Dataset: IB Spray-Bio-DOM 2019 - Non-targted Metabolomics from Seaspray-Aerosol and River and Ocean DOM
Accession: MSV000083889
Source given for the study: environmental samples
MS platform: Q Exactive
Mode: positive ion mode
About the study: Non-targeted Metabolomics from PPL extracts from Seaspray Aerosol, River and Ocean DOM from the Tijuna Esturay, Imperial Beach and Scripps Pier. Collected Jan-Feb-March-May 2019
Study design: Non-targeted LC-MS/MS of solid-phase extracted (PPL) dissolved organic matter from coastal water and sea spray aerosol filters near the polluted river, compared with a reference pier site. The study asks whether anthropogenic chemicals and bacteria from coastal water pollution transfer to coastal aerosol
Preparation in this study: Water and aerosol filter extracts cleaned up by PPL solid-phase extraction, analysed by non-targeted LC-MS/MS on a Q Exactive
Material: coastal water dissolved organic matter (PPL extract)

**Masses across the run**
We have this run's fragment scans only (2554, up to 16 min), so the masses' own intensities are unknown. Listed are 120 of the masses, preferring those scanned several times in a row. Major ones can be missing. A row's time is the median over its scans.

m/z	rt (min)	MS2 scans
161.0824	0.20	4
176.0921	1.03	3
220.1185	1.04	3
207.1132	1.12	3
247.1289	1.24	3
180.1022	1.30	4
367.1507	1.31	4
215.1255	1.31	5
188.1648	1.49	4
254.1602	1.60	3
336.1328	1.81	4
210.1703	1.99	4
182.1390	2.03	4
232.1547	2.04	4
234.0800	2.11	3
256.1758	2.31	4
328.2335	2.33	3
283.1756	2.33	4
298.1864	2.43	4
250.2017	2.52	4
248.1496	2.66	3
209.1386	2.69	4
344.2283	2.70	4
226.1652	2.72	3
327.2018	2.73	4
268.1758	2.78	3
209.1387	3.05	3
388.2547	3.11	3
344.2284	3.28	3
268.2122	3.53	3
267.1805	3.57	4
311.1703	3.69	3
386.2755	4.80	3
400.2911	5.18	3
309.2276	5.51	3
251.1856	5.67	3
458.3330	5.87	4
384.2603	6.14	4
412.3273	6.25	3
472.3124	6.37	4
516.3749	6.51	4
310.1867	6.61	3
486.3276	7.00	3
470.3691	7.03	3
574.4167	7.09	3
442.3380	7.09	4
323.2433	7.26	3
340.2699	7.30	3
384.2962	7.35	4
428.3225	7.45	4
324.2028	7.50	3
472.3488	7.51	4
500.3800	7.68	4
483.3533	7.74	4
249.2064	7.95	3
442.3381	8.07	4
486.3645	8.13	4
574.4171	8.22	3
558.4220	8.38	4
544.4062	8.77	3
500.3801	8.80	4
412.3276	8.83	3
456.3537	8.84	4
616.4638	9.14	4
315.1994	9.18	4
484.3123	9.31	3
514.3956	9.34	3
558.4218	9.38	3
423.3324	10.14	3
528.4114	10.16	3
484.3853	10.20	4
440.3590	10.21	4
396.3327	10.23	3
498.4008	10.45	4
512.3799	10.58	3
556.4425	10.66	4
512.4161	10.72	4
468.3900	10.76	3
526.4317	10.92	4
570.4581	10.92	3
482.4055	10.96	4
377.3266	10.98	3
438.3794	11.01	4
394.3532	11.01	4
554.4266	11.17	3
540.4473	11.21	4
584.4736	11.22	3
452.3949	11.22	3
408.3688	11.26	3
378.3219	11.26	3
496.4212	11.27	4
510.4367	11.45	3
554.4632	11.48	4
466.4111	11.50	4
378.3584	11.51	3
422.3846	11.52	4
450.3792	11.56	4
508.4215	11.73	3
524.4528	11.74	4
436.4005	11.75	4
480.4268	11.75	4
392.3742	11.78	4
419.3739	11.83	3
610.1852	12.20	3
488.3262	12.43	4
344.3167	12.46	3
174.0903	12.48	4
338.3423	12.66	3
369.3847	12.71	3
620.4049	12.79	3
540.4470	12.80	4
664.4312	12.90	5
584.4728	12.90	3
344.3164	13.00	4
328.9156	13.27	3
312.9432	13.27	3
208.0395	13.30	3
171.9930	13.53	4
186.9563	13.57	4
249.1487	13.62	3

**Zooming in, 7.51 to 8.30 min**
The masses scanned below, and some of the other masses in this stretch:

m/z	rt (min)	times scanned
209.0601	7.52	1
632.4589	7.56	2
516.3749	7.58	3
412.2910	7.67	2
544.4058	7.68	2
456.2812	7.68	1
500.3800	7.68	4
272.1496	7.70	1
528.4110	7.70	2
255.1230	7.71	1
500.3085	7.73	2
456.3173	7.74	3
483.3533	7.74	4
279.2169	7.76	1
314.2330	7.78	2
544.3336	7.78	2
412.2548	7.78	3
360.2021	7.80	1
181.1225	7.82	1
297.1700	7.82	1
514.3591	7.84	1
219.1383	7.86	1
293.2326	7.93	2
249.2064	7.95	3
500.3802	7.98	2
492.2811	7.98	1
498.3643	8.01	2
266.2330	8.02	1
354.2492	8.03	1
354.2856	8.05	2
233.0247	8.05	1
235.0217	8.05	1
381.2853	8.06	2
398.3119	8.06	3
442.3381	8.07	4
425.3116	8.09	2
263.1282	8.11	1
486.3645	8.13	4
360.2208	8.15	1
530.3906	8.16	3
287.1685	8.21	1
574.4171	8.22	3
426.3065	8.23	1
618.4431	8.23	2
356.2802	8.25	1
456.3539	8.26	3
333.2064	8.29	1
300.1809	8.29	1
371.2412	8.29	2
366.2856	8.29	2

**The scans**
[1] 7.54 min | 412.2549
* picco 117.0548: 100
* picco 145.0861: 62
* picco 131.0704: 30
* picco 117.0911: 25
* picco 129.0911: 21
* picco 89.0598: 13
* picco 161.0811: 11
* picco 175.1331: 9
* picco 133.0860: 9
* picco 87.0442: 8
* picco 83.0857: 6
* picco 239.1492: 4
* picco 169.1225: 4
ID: Likely formula C18H34O9 ([M+NH4]+, ion C18H38NO9+).
Peak formulas, by exact mass: 239.1492 C10H23O6+; 175.1331 C9H19O3+; 169.1225 C10H17O2+; 161.0811 C7H13O4+; 145.0861 C7H13O3+; 131.0704 C6H11O3+; 129.0911 C7H13O2+; 117.0911 C6H13O2+; 117.0548 C5H9O3+; 89.0598 C4H9O2+; 87.0442 C4H7O2+; 83.0857 C6H11+

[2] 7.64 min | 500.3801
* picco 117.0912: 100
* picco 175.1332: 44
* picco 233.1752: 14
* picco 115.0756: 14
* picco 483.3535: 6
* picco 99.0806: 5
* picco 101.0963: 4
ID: [M+NH4]+ of C24H50O9, probably PPG (8), CC(O)COC(C)COC(C)COC(C)COC(C)COC(C)COC(C)COC(C)CO. Likely class: Organooxygen compounds.
Peak formulas, by exact mass: 483.3535 C24H51O9+ (loss of NH3); 233.1752 C12H25O4+; 175.1332 C9H19O3+; 117.0912 C6H13O2+; 115.0756 C6H11O2+; 101.0963 C6H13O+; 99.0806 C6H11O+
Chance of each structure for C24H50O9 [M+NH4]+: PPG (8), CC(O)COC(C)COC(C)COC(C)COC(C)COC(C)COC(C)COC(C)CO (0.77); OCCCOCCCOCCCOCCCOCCCOCCCOCCCOCCCO (0.05); CC(O)COC(C)COC(C)COC(C)COCC(C)OCC(C)OCC(C)OCC(C)O (0.04); not listed (0.14)

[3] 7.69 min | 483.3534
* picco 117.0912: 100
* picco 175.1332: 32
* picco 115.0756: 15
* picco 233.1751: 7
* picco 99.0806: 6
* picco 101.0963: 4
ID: Comes out with scan 2, and the two masses fit one molecule, C24H50O9, as [M+NH4]+ there and [M+H]+ here. Tentatively PPG (8), CC(O)COC(C)COC(C)COC(C)COC(C)COC(C)COC(C)COC(C)CO (C24H50O9, [M+H]+). Likely class: Organooxygen compounds.
Peak formulas, by exact mass: 233.1751 C12H25O4+; 175.1332 C9H19O3+; 117.0912 C6H13O2+; 115.0756 C6H11O2+; 101.0963 C6H13O+; 99.0806 C6H11O+
Chance of each structure for C24H50O9 [M+H]+: PPG (8), CC(O)COC(C)COC(C)COC(C)COC(C)COC(C)COC(C)COC(C)CO (0.63); CC(O)COC(C)COC(C)COC(C)COCC(C)OCC(C)OCC(C)OCC(C)O (0.06); OCCCOCCCOCCCOCCCOCCCOCCCOCCCOCCCO (0.06); not listed (0.25)

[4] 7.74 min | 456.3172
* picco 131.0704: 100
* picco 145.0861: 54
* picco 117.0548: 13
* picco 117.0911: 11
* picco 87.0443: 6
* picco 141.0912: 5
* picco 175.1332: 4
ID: Likely formula C21H42O9 ([M+NH4]+, ion C21H46NO9+).
Peak formulas, by exact mass: 175.1332 C9H19O3+; 145.0861 C7H13O3+; 141.0912 C8H13O2+; 131.0704 C6H11O3+; 117.0911 C6H13O2+; 117.0548 C5H9O3+; 87.0443 C4H7O2+

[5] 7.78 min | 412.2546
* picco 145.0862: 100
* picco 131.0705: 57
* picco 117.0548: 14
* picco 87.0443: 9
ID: Likely formula C18H34O9 ([M+NH4]+, ion C18H38NO9+).
Peak formulas, by exact mass: 145.0862 C7H13O3+; 131.0705 C6H11O3+; 117.0548 C5H9O3+; 87.0443 C4H7O2+

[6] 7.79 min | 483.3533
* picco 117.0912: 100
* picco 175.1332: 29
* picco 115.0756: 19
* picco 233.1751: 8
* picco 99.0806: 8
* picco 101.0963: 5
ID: Elutes with scan 2, and the two masses fit one molecule, C24H50O9, as [M+NH4]+ there and [M+H]+ here. Tentatively PPG (8), CC(O)COC(C)COC(C)COC(C)COC(C)COC(C)COC(C)COC(C)CO (C24H50O9, [M+H]+).
Peak formulas, by exact mass: 233.1751 C12H25O4+; 175.1332 C9H19O3+; 117.0912 C6H13O2+; 115.0756 C6H11O2+; 101.0963 C6H13O+; 99.0806 C6H11O+
Chance of each structure for C24H50O9 [M+H]+: PPG (8), CC(O)COC(C)COC(C)COC(C)COC(C)COC(C)COC(C)COC(C)CO (0.63); CC(O)COC(C)COC(C)COC(C)COCC(C)OCC(C)OCC(C)OCC(C)O (0.06); OCCCOCCCOCCCOCCCOCCCOCCCOCCCOCCCO (0.06); not listed (0.25)

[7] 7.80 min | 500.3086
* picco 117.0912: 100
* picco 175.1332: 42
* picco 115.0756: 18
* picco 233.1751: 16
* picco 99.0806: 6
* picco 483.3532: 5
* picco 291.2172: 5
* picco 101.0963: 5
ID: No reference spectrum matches. Tentative formulas, best first: C22H46NO11+, score 0.16. Low-mass fragments fit 117.0912 C6H13O2+, 115.0756 C6H11O2+, 99.0806 C6H11O+.

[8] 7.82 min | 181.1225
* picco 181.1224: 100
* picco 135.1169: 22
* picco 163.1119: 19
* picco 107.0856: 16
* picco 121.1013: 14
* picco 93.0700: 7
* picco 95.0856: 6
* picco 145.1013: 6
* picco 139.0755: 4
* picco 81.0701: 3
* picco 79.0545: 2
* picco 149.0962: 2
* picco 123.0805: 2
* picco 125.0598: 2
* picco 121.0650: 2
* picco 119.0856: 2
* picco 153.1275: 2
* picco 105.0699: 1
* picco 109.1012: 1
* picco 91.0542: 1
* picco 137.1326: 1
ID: Level 2: Dihydroactinidiolide | C11H16O2 | [M+H]+ | CC1(C)CCCC2(C)OC(=O)C=C12. (Organoheterocyclic compounds / Benzofurans).
Peak formulas, by exact mass: 181.1224 C11H17O2+ (precursor); 163.1119 C11H15O+ (loss of H2O); 153.1275 C10H17O+ (loss of CO); 145.1013 C11H13+ (loss of 2 H2O); 139.0755 C8H11O2+ (loss of C3H6); 137.1326 C10H17+ (loss of CO2); 135.1169 C10H15+ (loss of CH2O2); 125.0598 C7H9O2+ (loss of C4H8); 123.0805 C8H11O+ (loss of C3H6O); 121.1013 C9H13+ (loss of C2H4O2); 121.0650 C8H9O+ (loss of C3H8O); 119.0856 C9H11+ (loss of C2H6O2); 109.1012 C8H13+ (loss of C3H4O2); 107.0856 C8H11+ (loss of C3H6O2); 105.0699 C8H9+ (loss of C3H8O2); 95.0856 C7H11+ (loss of C4H6O2); 93.0700 C7H9+ (loss of C4H8O2); 91.0542 C7H7+ (loss of C4H10O2); 81.0701 C6H9+; 79.0545 C6H7+

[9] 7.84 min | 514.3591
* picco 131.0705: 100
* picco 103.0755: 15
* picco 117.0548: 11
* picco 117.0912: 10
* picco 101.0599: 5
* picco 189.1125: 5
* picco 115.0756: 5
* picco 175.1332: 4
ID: Likely formula C24H48O10 ([M+NH4]+, ion C24H52NO10+). Likely class: Organooxygen compounds.
Peak formulas, by exact mass: 189.1125 C9H17O4+; 175.1332 C9H19O3+; 131.0705 C6H11O3+; 117.0912 C6H13O2+; 117.0548 C5H9O3+; 115.0756 C6H11O2+; 103.0755 C5H11O2+; 101.0599 C5H9O2+
Chance of each structure for C24H48O10 [M+NH4]+: CC(O)COC(C)COC(C)COC(C)COC(C)COC(C)COC(C)COC(C)C(=O)O (in silico) (0.13); CC(O)COC(C)COC(C)COC(C)COC(C)COC(C)COC(C)COCCC(=O)O (0.10); CC(O)COC(C)COC(C)COC(C)C(=O)OC(C)COC(C)COC(C)COC(C)CO (0.04); not listed (0.73)

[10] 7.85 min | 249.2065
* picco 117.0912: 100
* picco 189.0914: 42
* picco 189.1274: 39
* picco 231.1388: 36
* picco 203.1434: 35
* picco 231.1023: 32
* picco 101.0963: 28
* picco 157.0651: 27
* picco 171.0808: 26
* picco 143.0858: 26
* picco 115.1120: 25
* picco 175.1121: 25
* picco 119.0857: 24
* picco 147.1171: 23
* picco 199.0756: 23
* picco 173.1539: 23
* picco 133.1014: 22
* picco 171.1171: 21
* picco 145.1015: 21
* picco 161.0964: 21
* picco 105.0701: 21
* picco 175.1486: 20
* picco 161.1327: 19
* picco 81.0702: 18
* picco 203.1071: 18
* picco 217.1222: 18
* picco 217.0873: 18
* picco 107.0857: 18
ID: Tentative composition C13H29O4+. This scan alone may not settle the call.

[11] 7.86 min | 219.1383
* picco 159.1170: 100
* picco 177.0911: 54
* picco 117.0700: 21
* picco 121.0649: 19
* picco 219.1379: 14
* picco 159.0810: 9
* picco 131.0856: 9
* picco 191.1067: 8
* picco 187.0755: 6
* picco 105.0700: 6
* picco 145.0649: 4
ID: Composition C14H19O2+; not identified further.
Peak formulas, by exact mass: 219.1379 C14H19O2+ (precursor); 191.1067 C12H15O2+ (loss of C2H4); 177.0911 C11H13O2+ (loss of C3H6); 159.1170 C12H15+ (loss of C2H4O2); 159.0810 C11H11O+ (loss of C3H8O); 145.0649 C10H9O+ (loss of C4H10O); 131.0856 C10H11+ (loss of C4H8O2); 121.0649 C8H9O+ (loss of C6H10O); 117.0700 C9H9+; 105.0700 C8H9+

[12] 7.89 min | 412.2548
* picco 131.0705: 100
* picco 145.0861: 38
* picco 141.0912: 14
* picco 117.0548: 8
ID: Likely formula C18H34O9 ([M+NH4]+, ion C18H38NO9+).
Peak formulas, by exact mass: 145.0861 C7H13O3+; 141.0912 C8H13O2+; 131.0705 C6H11O3+; 117.0548 C5H9O3+

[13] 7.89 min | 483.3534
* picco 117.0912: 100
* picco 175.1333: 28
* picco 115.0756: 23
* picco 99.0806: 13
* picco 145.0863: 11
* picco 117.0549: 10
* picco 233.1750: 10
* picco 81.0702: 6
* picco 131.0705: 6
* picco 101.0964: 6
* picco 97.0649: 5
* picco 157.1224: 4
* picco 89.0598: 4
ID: This mass peaks at the same time as that of scan 2, and the two masses fit one molecule, C24H50O9, as [M+NH4]+ there and [M+H]+ here. Tentatively PPG (8), CC(O)COC(C)COC(C)COC(C)COC(C)COC(C)COC(C)COC(C)CO (C24H50O9, [M+H]+). Likely class: Organooxygen compounds.
Peak formulas, by exact mass: 233.1750 C12H25O4+; 175.1333 C9H19O3+; 157.1224 C9H17O2+; 145.0863 C7H13O3+; 131.0705 C6H11O3+; 117.0912 C6H13O2+; 117.0549 C5H9O3+; 115.0756 C6H11O2+; 101.0964 C6H13O+; 99.0806 C6H11O+; 97.0649 C6H9O+; 89.0598 C4H9O2+; 81.0702 C6H9+
Chance of each structure for C24H50O9 [M+H]+: PPG (8), CC(O)COC(C)COC(C)COC(C)COC(C)COC(C)COC(C)COC(C)CO (0.60); CC(O)COC(C)COC(C)COC(C)COCC(C)OCC(C)OCC(C)OCC(C)O (0.06); OCCCOCCCOCCCOCCCOCCCOCCCOCCCOCCCO (0.06); not listed (0.28)

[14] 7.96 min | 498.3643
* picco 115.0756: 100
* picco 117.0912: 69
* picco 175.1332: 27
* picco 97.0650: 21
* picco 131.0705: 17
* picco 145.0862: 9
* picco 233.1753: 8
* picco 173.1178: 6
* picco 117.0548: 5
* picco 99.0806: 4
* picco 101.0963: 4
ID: Likely formula C24H48O9 ([M+NH4]+, ion C24H52NO9+).
Peak formulas, by exact mass: 233.1753 C12H25O4+; 175.1332 C9H19O3+; 173.1178 C9H17O3+; 145.0862 C7H13O3+; 131.0705 C6H11O3+; 117.0912 C6H13O2+; 117.0548 C5H9O3+; 115.0756 C6H11O2+; 101.0963 C6H13O+; 99.0806 C6H11O+; 97.0650 C6H9O+

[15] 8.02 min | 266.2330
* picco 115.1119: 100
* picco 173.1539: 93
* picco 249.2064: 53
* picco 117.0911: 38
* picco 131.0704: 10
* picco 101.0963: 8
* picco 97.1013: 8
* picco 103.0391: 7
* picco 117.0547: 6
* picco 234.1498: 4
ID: Tentatively Tri(propylene glycol) butyl ether, CCCCOCC(C)OCC(C)OCC(C)O (C13H28O4, [M+NH4]+). Likely class: Organooxygen compounds.
Peak formulas, by exact mass: 249.2064 C13H29O4+ (loss of NH3); 173.1539 C10H21O2+; 131.0704 C6H11O3+; 117.0911 C6H13O2+; 117.0547 C5H9O3+; 115.1119 C7H15O+; 103.0391 C4H7O3+; 101.0963 C6H13O+; 97.1013 C7H13+
Chance of each structure for C13H28O4 [M+NH4]+: Tri(propylene glycol) butyl ether, CCCCOCC(C)OCC(C)OCC(C)O (0.70); 3-[3-(3-butoxypropoxy)propoxy]propan-1-ol, CCCCOCCCOCCCOCCCO (0.08); not listed (0.22)

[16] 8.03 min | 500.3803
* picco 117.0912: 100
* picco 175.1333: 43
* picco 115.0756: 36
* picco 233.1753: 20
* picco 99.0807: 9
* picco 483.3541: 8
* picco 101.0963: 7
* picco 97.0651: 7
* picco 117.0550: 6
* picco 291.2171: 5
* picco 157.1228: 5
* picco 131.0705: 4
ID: [M+NH4]+ of C24H50O9, probably PPG (8), CC(O)COC(C)COC(C)COC(C)COC(C)COC(C)COC(C)COC(C)CO. Likely class: Organooxygen compounds.
Peak formulas, by exact mass: 483.3541 C24H51O9+ (loss of NH3); 233.1753 C12H25O4+; 175.1333 C9H19O3+; 157.1228 C9H17O2+; 131.0705 C6H11O3+; 117.0912 C6H13O2+; 117.0550 C5H9O3+; 115.0756 C6H11O2+; 101.0963 C6H13O+; 99.0807 C6H11O+; 97.0651 C6H9O+
Chance of each structure for C24H50O9 [M+NH4]+: PPG (8), CC(O)COC(C)COC(C)COC(C)COC(C)COC(C)COC(C)COC(C)CO (0.75); OCCCOCCCOCCCOCCCOCCCOCCCOCCCOCCCO (0.05); CC(O)COC(C)COC(C)COC(C)COCC(C)OCC(C)OCC(C)OCC(C)O (0.04); not listed (0.16)

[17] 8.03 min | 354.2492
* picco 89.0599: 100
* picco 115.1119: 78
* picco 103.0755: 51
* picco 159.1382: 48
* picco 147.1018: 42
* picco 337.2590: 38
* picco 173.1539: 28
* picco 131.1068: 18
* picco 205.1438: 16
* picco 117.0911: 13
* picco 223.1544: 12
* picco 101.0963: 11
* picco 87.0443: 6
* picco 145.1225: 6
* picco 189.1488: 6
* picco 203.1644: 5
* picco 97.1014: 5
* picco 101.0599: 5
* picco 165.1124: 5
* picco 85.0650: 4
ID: Likely formula C16H32O7 ([M+NH4]+, ion C16H36NO7+).
Peak formulas, by exact mass: 223.1544 C10H23O5+; 205.1438 C10H21O4+; 203.1644 C11H23O3+; 189.1488 C10H21O3+; 173.1539 C10H21O2+; 165.1124 C7H17O4+; 159.1382 C9H19O2+; 147.1018 C7H15O3+; 145.1225 C8H17O2+; 131.1068 C7H15O2+; 117.0911 C6H13O2+; 115.1119 C7H15O+; 103.0755 C5H11O2+; 101.0963 C6H13O+; 101.0599 C5H9O2+; 97.1014 C7H13+; 89.0599 C4H9O2+; 87.0443 C4H7O2+; 85.0650 C5H9O+

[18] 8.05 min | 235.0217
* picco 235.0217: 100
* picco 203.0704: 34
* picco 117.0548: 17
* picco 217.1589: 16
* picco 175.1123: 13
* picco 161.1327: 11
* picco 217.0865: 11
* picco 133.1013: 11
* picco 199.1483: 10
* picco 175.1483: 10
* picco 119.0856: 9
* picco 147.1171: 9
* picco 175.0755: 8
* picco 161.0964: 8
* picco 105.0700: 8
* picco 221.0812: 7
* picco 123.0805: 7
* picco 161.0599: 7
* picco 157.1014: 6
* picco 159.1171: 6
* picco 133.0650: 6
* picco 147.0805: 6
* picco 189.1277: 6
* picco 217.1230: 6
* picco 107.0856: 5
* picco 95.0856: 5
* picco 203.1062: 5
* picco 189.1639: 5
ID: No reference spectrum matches. No formula scored well.

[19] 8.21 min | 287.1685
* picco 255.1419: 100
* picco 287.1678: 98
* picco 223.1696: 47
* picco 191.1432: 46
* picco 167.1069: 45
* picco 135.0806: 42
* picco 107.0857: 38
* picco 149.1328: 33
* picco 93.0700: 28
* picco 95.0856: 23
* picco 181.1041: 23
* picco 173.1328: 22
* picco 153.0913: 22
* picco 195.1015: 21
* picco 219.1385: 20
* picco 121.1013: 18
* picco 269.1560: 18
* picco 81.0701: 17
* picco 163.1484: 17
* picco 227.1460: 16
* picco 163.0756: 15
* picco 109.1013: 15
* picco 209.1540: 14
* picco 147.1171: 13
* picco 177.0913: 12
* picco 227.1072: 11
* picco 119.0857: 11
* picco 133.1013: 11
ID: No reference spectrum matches. Tentative formulas, best first: C15H27O3S+, score 0.59. Under C15H27O3S+: assigned ions: 255.1419 C14H23O2S+, 227.1460 C13H23OS+, 223.1696 C14H23O2+, 219.1385 C14H19O2+, 209.1540 C13H21O2+, 195.1015 C11H15O3+, 191.1432 C13H19O+, 181.1041 C11H17S+, 173.1328 C13H17+, 167.1069 C10H15O2+, 163.1484 C12H19+, 153.0913 C9H13O2+, 149.1328 C11H17+, 147.1171 C11H15+, 135.0806 C9H11O+, 121.1013 C9H13+, 119.0857 C9H11+, 109.1013 C8H13+, 107.0857 C8H11+, 95.0856 C7H11+, 93.0700 C7H9+, 81.0701 C6H9+. Mass differences fit CH4O to 255.1419.

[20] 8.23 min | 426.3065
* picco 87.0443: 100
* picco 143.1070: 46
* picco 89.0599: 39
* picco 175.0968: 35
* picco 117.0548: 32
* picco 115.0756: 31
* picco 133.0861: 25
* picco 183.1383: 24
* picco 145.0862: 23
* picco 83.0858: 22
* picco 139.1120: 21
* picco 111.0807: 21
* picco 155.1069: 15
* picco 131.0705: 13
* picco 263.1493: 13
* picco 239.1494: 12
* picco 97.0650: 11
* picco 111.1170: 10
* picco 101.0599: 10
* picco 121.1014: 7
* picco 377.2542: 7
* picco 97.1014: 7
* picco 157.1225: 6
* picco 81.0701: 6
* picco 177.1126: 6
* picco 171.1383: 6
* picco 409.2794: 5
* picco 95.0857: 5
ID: Tentative composition C20H44NO8+.
Peak formulas, by exact mass: 409.2794 C20H41O8+ (loss of NH3); 377.2542 C19H37O7+; 239.1494 C10H23O6+; 183.1383 C11H19O2+; 177.1126 C8H17O4+; 175.0968 C8H15O4+; 171.1383 C10H19O2+; 157.1225 C9H17O2+; 155.1069 C9H15O2+; 145.0862 C7H13O3+; 143.1070 C8H15O2+; 139.1120 C9H15O+; 131.0705 C6H11O3+; 121.1014 C9H13+; 117.0548 C5H9O3+; 115.0756 C6H11O2+; 111.1170 C8H15+; 111.0807 C7H11O+; 101.0599 C5H9O2+; 97.1014 C7H13+; 97.0650 C6H9O+; 95.0857 C7H11+; 89.0599 C4H9O2+; 87.0443 C4H7O2+; 83.0858 C6H11+; 81.0701 C6H9+

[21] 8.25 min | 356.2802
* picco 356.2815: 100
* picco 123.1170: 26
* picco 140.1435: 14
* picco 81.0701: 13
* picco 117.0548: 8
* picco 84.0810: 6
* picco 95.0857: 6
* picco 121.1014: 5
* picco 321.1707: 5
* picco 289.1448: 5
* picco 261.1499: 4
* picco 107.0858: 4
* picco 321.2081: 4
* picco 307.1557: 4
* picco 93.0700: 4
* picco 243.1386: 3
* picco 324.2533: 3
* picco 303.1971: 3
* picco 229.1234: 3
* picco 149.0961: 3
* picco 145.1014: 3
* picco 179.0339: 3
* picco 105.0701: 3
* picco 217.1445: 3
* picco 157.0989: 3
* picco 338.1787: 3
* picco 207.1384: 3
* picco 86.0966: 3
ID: Tentative composition C20H38NO4+.
Peak formulas, by exact mass: 356.2815 C20H38NO4+ (precursor); 324.2533 C19H34NO3+ (loss of CH4O); 217.1445 C11H21O4+; 149.0961 C10H13O+; 145.1014 C11H13+; 140.1435 C9H18N+; 123.1170 C9H15+; 121.1014 C9H13+; 117.0548 C5H9O3+; 107.0858 C8H11+; 105.0701 C8H9+; 95.0857 C7H11+; 93.0700 C7H9+; 86.0966 C5H12N+; 84.0810 C5H10N+; 81.0701 C6H9+

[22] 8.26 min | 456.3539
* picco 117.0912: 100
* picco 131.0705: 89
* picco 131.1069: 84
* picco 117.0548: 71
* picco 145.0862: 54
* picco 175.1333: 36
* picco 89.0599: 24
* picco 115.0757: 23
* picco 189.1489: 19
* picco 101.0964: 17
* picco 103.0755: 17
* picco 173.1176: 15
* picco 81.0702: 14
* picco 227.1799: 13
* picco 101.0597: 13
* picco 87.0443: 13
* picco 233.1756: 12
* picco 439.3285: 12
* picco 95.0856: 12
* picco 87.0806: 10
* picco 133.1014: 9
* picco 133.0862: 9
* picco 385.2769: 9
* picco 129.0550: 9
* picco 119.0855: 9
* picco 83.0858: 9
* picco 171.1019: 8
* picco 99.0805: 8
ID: Likely formula C22H46O8 ([M+NH4]+, ion C22H50NO8+).
Peak formulas, by exact mass: 439.3285 C22H47O8+ (loss of NH3); 233.1756 C12H25O4+; 227.1799 C17H23+; 189.1489 C10H21O3+; 175.1333 C9H19O3+; 173.1176 C9H17O3+; 171.1019 C9H15O3+; 145.0862 C7H13O3+; 131.1069 C7H15O2+; 131.0705 C6H11O3+; 129.0550 C6H9O3+; 119.0855 C9H11+; 117.0912 C6H13O2+; 117.0548 C5H9O3+; 115.0757 C6H11O2+; 103.0755 C5H11O2+; 101.0964 C6H13O+; 101.0597 C5H9O2+; 99.0805 C6H11O+; 95.0856 C7H11+; 89.0599 C4H9O2+; 87.0806 C5H11O+; 87.0443 C4H7O2+; 83.0858 C6H11+; 81.0702 C6H9+

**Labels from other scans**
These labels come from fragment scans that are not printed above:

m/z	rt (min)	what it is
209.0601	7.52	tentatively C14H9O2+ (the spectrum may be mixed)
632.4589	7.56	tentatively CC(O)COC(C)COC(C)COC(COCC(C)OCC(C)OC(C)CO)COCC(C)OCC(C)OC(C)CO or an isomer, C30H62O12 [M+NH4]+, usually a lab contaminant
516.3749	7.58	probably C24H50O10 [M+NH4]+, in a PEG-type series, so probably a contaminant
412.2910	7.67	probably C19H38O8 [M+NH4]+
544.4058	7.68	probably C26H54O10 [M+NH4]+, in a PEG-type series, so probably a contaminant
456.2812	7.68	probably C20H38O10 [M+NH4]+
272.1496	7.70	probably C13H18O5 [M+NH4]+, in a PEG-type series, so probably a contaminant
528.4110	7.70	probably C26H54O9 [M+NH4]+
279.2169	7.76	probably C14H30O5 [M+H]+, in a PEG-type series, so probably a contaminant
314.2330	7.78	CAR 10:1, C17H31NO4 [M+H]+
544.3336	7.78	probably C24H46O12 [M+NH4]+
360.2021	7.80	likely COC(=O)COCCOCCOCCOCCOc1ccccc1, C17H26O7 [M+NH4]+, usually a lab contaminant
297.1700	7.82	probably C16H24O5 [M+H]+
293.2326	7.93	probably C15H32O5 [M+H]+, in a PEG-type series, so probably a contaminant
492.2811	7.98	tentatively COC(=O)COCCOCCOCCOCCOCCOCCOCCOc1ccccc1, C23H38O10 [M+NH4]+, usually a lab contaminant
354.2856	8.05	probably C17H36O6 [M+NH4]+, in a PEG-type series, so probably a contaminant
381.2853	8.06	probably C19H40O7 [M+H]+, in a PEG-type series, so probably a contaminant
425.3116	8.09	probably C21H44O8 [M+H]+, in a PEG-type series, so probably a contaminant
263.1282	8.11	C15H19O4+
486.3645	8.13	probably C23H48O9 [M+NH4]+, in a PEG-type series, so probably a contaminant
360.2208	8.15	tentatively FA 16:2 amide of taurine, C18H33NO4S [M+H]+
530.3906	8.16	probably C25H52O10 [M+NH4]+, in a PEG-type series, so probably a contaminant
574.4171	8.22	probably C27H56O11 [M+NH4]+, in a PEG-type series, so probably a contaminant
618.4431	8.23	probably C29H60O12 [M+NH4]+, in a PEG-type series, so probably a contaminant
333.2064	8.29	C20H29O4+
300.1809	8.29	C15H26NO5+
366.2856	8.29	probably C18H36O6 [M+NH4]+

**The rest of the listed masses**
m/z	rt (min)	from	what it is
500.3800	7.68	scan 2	likely PPG (8), C24H50O9 [M+NH4]+, usually a lab contaminant
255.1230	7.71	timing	probably [M+H]+ of the molecule that gives 272.1496 (C13H18O5), in a PEG-type series, so probably a contaminant
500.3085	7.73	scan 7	unknown
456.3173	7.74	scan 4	probably C21H42O9 [M+NH4]+
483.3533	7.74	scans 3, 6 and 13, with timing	probably [M+H]+ of the molecule that gives 500.3800 (likely PPG (8)), usually a lab contaminant
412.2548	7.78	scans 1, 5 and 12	probably C18H34O9 [M+NH4]+
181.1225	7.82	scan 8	putatively Dihydroactinidiolide, C11H16O2 [M+H]+
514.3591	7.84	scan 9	probably C24H48O10 [M+NH4]+
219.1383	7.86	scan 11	C14H19O2+
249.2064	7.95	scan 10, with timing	probably [M+H]+ of the molecule that gives 266.2330 (tentatively Tri(propylene glycol) butyl ether), usually a lab contaminant
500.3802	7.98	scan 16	likely PPG (8), C24H50O9 [M+NH4]+, usually a lab contaminant
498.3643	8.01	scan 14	probably C24H48O9 [M+NH4]+
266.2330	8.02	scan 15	tentatively Tri(propylene glycol) butyl ether, C13H28O4 [M+NH4]+, usually a lab contaminant
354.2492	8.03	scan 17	probably C16H32O7 [M+NH4]+
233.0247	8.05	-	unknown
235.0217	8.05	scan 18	unknown
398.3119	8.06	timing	probably [M+NH4]+ of the molecule that gives 381.2853 (C19H40O7), in a PEG-type series, so probably a contaminant
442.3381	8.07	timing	probably [M+NH4]+ of the molecule that gives 425.3116 (C21H44O8), in a PEG-type series, so probably a contaminant
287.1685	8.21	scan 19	unknown
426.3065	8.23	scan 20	tentatively C20H44NO8+
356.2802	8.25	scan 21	tentatively C20H38NO4+
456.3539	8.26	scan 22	probably C22H46O8 [M+NH4]+, in a PEG-type series, so probably a contaminant
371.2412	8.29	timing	probably [M+Na]+ of the molecule that gives 366.2856 (C18H36O6)

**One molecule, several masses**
- At 7.68 min, 2 masses probably come from one molecule, likely PPG (8) (C24H50O9), usually a lab contaminant: 500.3800 [M+NH4]+ and 483.3533 [M+H]+.
- At 7.70 min, 2 masses probably come from one molecule, C13H18O5, in a PEG-type series, so probably a contaminant: 272.1496 [M+NH4]+ and 255.1230 [M+H]+.
- At 8.02 min, 2 masses probably come from one molecule, tentatively Tri(propylene glycol) butyl ether (C13H28O4), usually a lab contaminant: 266.2330 [M+NH4]+ and 249.2064 [M+H]+.
- At 8.06 min, 2 masses probably come from one molecule, C19H40O7, in a PEG-type series, so probably a contaminant: 381.2853 [M+H]+ and 398.3119 [M+NH4]+.
- At 8.09 min, 2 masses probably come from one molecule, C21H44O8, in a PEG-type series, so probably a contaminant: 425.3116 [M+H]+ and 442.3381 [M+NH4]+.
- At 8.29 min, 2 masses probably come from one molecule, C18H36O6: 366.2856 [M+NH4]+ and 371.2412 [M+Na]+.